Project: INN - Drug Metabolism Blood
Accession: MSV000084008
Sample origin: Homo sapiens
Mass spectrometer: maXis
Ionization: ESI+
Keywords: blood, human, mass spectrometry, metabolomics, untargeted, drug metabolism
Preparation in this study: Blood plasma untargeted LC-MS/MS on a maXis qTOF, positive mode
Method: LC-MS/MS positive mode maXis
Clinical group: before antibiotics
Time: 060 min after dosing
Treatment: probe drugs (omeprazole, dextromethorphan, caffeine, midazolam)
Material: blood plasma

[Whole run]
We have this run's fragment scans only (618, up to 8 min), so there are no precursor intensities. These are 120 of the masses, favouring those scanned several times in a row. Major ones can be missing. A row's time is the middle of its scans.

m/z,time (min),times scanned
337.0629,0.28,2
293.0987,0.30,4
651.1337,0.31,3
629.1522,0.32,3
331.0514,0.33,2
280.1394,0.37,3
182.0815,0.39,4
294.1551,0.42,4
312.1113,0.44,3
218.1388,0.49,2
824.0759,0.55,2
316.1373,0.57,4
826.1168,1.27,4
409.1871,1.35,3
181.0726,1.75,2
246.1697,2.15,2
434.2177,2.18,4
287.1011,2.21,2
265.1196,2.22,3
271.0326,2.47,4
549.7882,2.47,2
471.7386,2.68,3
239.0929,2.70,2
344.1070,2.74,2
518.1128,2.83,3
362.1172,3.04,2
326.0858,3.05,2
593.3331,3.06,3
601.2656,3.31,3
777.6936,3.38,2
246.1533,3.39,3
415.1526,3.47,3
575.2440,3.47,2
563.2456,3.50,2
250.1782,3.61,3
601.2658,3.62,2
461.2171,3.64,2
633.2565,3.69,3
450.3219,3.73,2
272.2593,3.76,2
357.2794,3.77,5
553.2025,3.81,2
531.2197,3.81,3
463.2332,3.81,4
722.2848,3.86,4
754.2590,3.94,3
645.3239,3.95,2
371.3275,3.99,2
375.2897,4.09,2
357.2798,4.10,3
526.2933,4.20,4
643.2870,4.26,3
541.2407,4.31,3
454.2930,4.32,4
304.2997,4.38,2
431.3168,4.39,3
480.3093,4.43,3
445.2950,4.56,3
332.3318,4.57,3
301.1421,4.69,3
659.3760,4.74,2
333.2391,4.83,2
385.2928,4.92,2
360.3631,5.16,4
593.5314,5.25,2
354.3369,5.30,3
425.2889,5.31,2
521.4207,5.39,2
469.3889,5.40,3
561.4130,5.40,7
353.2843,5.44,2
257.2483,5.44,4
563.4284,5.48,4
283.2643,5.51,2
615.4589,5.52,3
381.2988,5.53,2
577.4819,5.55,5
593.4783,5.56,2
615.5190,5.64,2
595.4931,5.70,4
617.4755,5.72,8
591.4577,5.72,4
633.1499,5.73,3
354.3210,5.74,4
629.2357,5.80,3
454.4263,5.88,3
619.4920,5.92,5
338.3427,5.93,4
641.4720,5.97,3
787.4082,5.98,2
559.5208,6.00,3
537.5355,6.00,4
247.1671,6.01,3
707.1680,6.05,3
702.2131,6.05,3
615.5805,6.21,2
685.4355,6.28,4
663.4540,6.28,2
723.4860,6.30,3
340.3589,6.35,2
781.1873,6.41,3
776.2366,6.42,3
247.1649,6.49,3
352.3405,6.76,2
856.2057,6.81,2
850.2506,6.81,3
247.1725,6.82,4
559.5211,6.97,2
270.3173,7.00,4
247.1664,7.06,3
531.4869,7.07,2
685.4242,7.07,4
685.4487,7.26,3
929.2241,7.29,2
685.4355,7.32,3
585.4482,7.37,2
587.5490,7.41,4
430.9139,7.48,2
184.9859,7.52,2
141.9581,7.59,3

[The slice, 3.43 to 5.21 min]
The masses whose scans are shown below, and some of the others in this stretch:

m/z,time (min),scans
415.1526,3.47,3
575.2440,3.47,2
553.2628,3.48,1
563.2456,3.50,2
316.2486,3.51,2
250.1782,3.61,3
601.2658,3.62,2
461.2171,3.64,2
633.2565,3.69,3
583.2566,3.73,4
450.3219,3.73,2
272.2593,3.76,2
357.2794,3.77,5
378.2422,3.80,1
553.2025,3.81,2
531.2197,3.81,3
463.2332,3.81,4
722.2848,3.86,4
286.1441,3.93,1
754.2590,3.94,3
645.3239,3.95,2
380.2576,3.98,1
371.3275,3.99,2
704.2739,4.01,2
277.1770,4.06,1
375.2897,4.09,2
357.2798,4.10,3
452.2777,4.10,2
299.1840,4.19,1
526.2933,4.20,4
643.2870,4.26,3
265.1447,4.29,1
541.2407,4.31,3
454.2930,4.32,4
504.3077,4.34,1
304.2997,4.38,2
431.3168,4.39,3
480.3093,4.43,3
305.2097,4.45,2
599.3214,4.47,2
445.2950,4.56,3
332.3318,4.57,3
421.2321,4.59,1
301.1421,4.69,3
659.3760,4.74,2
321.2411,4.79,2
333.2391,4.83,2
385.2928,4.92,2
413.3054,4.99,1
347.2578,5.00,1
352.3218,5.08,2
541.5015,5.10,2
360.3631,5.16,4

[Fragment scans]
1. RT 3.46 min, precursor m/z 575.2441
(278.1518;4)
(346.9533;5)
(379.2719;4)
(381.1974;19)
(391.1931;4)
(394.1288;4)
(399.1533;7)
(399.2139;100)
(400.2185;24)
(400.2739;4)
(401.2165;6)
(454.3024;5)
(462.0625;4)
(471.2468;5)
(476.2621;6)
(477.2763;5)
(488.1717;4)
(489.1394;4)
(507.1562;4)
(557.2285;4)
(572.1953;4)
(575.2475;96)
Tentative composition C28H40NaO11+. This scan alone may not settle the call. Estimated probability 0.77.
Assigned peaks: m/z 399.2139 C22H32NaO5+ | m/z 489.1394 C22H26NaO11+ (loss of C6H14) | m/z 575.2475 C28H40NaO11+ (precursor)

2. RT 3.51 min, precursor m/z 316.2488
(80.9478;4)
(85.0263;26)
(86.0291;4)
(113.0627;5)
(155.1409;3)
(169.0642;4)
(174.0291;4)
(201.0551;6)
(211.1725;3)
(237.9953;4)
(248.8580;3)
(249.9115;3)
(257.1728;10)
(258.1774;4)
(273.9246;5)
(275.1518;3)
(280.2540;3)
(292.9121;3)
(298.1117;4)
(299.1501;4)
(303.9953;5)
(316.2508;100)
Composition C17H34NO4+; not identified further.

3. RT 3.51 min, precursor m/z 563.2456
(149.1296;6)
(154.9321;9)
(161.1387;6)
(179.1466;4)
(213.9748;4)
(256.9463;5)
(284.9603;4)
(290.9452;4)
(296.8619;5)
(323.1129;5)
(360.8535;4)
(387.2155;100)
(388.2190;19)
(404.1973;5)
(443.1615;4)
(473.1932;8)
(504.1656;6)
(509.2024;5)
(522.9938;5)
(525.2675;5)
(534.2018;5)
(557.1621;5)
Tentative composition C27H40NaO11+. This scan alone may not settle the call. Estimated probability 0.83.

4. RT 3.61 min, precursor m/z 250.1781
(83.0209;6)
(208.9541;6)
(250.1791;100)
Tentative composition C15H24NO2+. This scan alone may not settle the call.

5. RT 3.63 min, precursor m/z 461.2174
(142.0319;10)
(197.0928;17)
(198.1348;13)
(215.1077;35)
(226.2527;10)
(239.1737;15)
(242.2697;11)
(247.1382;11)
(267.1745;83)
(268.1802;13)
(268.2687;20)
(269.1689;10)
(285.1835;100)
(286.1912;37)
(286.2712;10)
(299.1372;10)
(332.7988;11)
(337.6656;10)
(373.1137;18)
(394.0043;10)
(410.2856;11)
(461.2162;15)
Tentative composition C25H33O8+. Estimated probability 0.55.
Assigned peaks: m/z 215.1077 C14H15O2+ | m/z 267.1745 C19H23O+ | m/z 285.1835 C19H25O2+ | m/z 461.2162 C25H33O8+ (precursor)

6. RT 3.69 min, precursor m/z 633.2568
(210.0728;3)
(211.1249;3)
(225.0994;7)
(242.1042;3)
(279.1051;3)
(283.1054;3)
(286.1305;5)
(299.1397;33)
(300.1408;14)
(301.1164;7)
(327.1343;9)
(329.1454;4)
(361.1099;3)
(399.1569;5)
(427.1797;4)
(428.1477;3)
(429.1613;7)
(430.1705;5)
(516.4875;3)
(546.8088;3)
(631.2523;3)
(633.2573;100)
Tentative composition C33H37N4O9+. This spectrum alone may not be enough to confirm it. Estimated probability 0.64.
Assigned peaks: m/z 210.0728 C5H12N3O6+ | m/z 211.1249 C14H15N2+ | m/z 242.1042 C11H16NO5+ | m/z 279.1051 C11H19O8+ | m/z 286.1305 C13H20NO6+ | m/z 329.1454 C13H21N4O6+

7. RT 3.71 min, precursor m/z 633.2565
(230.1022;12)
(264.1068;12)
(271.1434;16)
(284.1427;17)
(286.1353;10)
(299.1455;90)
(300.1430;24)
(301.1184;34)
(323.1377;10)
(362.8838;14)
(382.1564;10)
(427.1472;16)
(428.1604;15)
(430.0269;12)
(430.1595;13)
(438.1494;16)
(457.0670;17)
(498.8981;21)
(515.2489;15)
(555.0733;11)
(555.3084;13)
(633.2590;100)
Tentative composition C33H37N4O9+. This spectrum alone may not be enough to confirm it. Estimated probability 0.64.
Assigned peaks: m/z 230.1022 C10H16NO5+ | m/z 264.1068 C10H18NO7+ | m/z 286.1353 C19H16N3+ | m/z 301.1184 C16H17N2O4+ | m/z 430.1595 C21H24N3O7+ | m/z 633.2590 C33H37N4O9+ (precursor)

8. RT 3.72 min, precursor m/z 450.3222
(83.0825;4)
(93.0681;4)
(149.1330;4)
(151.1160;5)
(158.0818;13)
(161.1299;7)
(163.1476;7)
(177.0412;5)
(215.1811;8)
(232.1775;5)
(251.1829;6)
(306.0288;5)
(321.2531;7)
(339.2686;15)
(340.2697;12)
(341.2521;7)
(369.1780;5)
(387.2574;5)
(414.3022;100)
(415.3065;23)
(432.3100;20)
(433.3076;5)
Likely formula C26H43NO5 ([M+H]+, ion C26H44NO5+). Estimated probability 0.96.
Assigned peaks: m/z 93.0681 C7H9+ | m/z 149.1330 C11H17+ | m/z 158.0818 C7H12NO3+ | m/z 163.1476 C12H19+ | m/z 215.1811 C16H23+ | m/z 251.1829 C12H27O5+ | m/z 339.2686 C24H35O+ | m/z 387.2574 C24H35O4+ | m/z 414.3022 C26H40NO3+ (loss of 2 H2O) | m/z 432.3100 C26H42NO4+ (loss of H2O)

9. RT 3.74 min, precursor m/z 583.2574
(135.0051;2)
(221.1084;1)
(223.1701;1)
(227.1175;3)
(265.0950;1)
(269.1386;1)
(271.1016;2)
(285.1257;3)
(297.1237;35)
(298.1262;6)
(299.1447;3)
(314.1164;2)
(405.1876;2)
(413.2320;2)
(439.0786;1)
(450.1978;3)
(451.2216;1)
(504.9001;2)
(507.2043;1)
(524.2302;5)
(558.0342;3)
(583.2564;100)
Tentative composition C33H35N4O6+. Estimated probability 0.57.
Assigned peaks: m/z 135.0051 C2H3N2O5+ | m/z 221.1084 C15H13N2+ | m/z 223.1701 C14H23O2+ | m/z 227.1175 C14H15N2O+ | m/z 271.1016 C10H15N4O5+ | m/z 297.1237 C17H17N2O3+ | m/z 299.1447 C22H19O+ | m/z 507.2043 C30H27N4O4+ (loss of C3H8O2) | m/z 583.2564 C33H35N4O6+ (precursor)
Candidates for C33H34N4O6 [M+H]+, with the chance of each: C=CC1=C(C)C(=O)NC1=Cc1[nH]c(Cc2[nH]c3c(c2CCC(=O)O)C(C)C2=C(C=C)C(=O)NC2=C3)c(CCC(=O)O)c1C, p=0.21 | not listed, p=0.79

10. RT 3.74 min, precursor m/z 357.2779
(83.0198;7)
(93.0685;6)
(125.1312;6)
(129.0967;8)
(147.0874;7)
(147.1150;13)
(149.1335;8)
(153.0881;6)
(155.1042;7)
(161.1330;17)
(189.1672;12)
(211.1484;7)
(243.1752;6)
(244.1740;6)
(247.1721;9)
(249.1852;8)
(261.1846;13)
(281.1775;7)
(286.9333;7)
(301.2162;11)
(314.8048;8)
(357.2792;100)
Tentative composition C24H37O2+. This scan alone may not settle the call.

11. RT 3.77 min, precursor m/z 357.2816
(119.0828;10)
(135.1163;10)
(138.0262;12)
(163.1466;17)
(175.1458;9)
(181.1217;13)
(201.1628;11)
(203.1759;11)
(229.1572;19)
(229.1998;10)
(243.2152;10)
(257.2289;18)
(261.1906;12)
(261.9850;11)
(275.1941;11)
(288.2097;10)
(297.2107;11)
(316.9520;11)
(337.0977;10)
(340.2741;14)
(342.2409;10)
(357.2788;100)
Tentative composition C24H37O2+. This scan alone may not settle the call.

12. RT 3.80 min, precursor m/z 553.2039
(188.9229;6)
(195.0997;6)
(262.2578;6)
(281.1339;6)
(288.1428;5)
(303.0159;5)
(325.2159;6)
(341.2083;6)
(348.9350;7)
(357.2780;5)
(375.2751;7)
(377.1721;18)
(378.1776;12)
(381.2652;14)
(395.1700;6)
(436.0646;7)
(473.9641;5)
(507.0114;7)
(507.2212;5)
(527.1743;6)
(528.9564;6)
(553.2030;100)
Tentative composition C28H34NaO10+.

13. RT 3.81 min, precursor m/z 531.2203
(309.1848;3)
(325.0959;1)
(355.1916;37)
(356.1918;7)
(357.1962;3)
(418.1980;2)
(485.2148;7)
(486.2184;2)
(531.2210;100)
Likely formula C26H36O10 ([M+Na]+, ion C26H36NaO10+). Estimated probability 0.85.
Assigned peaks: m/z 485.2148 C25H34NaO8+ (loss of CH2O2) | m/z 531.2210 C26H36NaO10+ (precursor)

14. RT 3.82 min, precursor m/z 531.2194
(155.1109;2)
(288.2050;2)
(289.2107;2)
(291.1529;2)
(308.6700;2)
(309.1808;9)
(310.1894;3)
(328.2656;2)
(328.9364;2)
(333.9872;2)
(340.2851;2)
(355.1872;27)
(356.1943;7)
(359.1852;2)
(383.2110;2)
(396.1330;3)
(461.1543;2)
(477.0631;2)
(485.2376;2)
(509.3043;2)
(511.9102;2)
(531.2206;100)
Composition C26H36NaO10+; not identified further. This scan alone may not settle the call. Estimated probability 0.95.
Assigned peaks: m/z 289.2107 C17H30NaO2+ | m/z 309.1808 C19H26NaO2+ | m/z 355.1872 C20H28NaO4+ | m/z 383.2110 C20H31O7+ | m/z 531.2206 C26H36NaO10+ (precursor)

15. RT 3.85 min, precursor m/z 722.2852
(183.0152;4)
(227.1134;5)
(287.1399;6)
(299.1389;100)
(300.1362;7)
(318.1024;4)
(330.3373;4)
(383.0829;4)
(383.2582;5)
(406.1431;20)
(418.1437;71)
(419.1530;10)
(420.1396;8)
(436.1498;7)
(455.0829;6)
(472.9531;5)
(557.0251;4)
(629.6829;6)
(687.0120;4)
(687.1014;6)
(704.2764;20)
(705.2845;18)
Precursor loses H2O to 704.2764. Formula candidates: C31H48NO18+, score 0.50; C38H44NO13+, score 0.42.

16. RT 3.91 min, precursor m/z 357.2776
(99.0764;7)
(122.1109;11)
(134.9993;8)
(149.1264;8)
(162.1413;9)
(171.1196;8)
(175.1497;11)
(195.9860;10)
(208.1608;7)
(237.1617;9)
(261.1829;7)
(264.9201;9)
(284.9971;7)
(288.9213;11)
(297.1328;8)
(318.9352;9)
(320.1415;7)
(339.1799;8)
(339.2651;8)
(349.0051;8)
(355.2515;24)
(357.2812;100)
Tentative composition C24H37O2+. This scan alone may not settle the call.

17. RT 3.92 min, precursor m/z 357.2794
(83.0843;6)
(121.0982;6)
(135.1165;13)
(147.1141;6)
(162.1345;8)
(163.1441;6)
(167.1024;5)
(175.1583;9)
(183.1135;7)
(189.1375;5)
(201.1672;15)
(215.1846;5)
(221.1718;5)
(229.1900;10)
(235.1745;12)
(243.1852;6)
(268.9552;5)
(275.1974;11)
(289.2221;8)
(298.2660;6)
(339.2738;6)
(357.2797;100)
Tentative composition C24H37O2+. This scan alone may not settle the call.

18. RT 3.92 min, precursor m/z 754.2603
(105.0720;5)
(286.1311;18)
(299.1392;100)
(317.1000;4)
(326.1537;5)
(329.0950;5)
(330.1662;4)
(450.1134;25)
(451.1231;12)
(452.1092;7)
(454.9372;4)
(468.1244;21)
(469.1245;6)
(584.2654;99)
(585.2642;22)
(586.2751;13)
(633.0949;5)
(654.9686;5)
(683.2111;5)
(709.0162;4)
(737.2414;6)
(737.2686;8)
Formula candidates: C31H49NO18P+, score 0.16.

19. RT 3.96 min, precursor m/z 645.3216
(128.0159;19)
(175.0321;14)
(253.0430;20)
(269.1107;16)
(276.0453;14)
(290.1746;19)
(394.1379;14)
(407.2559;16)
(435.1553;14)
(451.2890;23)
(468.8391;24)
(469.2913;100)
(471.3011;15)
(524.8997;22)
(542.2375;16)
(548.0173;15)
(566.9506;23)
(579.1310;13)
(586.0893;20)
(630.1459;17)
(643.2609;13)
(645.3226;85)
Tentative composition C33H50NaO11+. This scan alone may not settle the call.

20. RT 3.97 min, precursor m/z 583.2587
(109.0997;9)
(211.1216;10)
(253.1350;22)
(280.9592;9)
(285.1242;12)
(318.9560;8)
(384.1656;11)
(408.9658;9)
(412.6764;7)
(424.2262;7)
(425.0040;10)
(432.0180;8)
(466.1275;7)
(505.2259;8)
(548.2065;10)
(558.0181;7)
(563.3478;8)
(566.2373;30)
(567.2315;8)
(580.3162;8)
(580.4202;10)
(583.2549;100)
Tentative composition C33H35N4O6+. This scan alone may not settle the call.

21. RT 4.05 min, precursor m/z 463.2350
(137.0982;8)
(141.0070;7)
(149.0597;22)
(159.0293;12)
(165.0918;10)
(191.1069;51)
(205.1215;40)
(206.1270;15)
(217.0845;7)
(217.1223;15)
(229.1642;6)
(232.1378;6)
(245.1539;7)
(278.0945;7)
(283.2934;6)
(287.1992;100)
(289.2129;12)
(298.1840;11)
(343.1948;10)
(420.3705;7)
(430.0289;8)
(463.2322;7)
Tentative composition C25H35O8+. This scan alone may not settle the call. Estimated probability 0.77.
Assigned peaks: m/z 149.0597 C9H9O2+ | m/z 159.0293 C6H7O5+ | m/z 165.0918 C10H13O2+ | m/z 191.1069 C12H15O2+ | m/z 205.1215 C13H17O2+ | m/z 217.0845 C13H13O3+ | m/z 217.1223 C14H17O2+ | m/z 245.1539 C16H21O2+ | m/z 287.1992 C19H27O2+ | m/z 289.2129 C19H29O2+ | m/z 463.2322 C25H35O8+ (precursor)

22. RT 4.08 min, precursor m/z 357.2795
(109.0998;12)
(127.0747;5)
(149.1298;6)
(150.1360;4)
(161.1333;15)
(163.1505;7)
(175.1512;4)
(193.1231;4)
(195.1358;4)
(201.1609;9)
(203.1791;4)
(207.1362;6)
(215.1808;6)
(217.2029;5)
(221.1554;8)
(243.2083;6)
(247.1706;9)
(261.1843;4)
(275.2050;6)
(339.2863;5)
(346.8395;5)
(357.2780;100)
Tentative composition C24H37O2+. Estimated probability 0.87.
Assigned peaks: m/z 109.0998 C8H13+ | m/z 127.0747 C7H11O2+ | m/z 161.1333 C12H17+ | m/z 193.1231 C12H17O2+ | m/z 195.1358 C12H19O2+ | m/z 203.1791 C15H23+ | m/z 207.1362 C13H19O2+ | m/z 215.1808 C16H23+ | m/z 221.1554 C14H21O2+ | m/z 243.2083 C18H27+ | m/z 247.1706 C16H23O2+ | m/z 261.1843 C17H25O2+ (loss of C7H12) | m/z 357.2780 C24H37O2+ (precursor)

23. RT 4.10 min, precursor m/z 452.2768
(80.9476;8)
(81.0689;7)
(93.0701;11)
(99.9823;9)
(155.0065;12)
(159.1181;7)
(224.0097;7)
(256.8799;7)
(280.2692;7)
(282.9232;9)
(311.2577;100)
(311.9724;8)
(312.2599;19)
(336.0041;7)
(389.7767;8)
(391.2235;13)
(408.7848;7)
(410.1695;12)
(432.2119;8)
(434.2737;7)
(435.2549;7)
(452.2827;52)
lysophosphatidylethanolamine; LPE 16:1; C21H42NO7P; [M+H]+.
Assigned peaks: m/z 81.0689 C6H9+ | m/z 93.0701 C7H9+ | m/z 159.1181 C12H15+ | m/z 311.2577 C19H35O3+ | m/z 391.2235 C19H36O6P+ (loss of C2H7NO) | m/z 435.2549 C21H40O7P+ (loss of NH3)

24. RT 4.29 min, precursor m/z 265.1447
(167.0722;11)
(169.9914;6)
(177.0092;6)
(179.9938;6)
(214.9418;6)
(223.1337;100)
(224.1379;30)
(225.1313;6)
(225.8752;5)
Composition C15H21O4+; not identified further. Estimated probability 0.98.
Assigned peaks: m/z 167.0722 C9H11O3+ (loss of C6H10O) | m/z 223.1337 C13H19O3+ (loss of C2H2O)

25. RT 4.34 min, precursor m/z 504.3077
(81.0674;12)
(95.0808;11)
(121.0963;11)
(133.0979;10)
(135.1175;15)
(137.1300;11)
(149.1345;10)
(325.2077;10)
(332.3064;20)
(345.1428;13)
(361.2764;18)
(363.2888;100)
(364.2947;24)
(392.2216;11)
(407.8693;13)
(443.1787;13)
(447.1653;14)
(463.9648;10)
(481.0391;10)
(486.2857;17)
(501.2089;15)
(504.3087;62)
LPE 20:3, C25H46NO7P, [M+H]+; lysophosphatidylethanolamine by its class-specific fragments.
Assigned peaks: m/z 135.1175 C10H15+ | m/z 345.1428 C16H26O6P+ | m/z 361.2764 C23H37O3+ | m/z 363.2888 C23H39O3+ | m/z 392.2216 C18H35NO6P+ | m/z 504.3087 C25H47NO7P+ (precursor)

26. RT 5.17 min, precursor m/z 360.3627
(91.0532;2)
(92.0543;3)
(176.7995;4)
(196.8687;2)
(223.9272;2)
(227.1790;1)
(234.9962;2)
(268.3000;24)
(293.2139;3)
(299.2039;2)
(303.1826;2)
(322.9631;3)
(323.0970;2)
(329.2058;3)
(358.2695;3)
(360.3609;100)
Cetalkonium, CCCCCCCCCCCCCCCC[N+](C)(C)Cc1ccccc1 or a close isomer (C25H46N, [M]+). Estimated probability 0.93. Likely class: Benzene and substituted derivatives.
Assigned peaks: m/z 91.0532 C7H7+ | m/z 268.3000 C18H38N+ (loss of C7H8) | m/z 360.3609 C25H46N+ (precursor)
Candidates for C25H46N [M]+, with the chance of each: Cetalkonium, CCCCCCCCCCCCCCCC[N+](C)(C)Cc1ccccc1, p=0.42 | not listed, p=0.58

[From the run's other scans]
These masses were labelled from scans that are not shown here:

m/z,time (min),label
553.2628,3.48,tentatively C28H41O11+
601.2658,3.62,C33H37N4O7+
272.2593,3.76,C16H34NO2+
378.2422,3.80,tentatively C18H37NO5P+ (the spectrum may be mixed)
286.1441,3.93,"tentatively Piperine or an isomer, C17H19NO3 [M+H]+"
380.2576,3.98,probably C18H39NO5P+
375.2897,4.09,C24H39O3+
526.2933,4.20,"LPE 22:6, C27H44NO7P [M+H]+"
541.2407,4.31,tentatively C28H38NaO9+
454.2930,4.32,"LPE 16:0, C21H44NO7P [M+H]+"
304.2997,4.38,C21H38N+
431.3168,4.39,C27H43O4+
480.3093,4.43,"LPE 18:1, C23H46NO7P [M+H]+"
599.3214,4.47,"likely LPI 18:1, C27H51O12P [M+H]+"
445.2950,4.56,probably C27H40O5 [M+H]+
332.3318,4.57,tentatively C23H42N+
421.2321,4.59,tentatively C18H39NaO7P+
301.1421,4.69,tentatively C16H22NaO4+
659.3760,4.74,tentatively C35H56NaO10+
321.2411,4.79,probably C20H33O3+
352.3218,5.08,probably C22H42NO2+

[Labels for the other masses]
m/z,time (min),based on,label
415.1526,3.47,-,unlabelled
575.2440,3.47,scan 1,tentatively C28H40NaO11+
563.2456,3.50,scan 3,tentatively C27H40NaO11+
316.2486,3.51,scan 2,probably C17H34NO4+
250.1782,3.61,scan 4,tentatively C15H24NO2+
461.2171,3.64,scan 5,tentatively C25H33O8+
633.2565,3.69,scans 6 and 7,tentatively C33H37N4O9+
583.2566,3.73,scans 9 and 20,tentatively C33H35N4O6+
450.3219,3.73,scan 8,probably C26H43NO5 [M+H]+
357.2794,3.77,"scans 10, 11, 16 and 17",tentatively C24H37O2+
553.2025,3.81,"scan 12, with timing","tentatively C28H34NaO10+, though it may just be [M+2Na-H]+ of the molecule that gives 531.2197 (C26H36O10)"
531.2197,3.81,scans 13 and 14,probably C26H36O10 [M+Na]+
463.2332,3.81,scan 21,tentatively C25H35O8+
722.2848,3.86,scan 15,unlabelled
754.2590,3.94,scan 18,unlabelled
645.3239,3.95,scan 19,tentatively C33H50NaO11+
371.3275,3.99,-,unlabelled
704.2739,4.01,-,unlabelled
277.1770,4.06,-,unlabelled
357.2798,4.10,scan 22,tentatively C24H37O2+
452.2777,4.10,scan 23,"LPE 16:1, C21H42NO7P [M+H]+"
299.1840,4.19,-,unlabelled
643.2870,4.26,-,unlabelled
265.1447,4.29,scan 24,C15H21O4+
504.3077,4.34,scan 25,"LPE 20:3, C25H46NO7P [M+H]+"
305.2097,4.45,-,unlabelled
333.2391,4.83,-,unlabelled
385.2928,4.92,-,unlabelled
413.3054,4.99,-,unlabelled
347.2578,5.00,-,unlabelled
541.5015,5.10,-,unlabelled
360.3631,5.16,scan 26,"Cetalkonium or an isomer, C25H46N [M]+, usually a lab contaminant"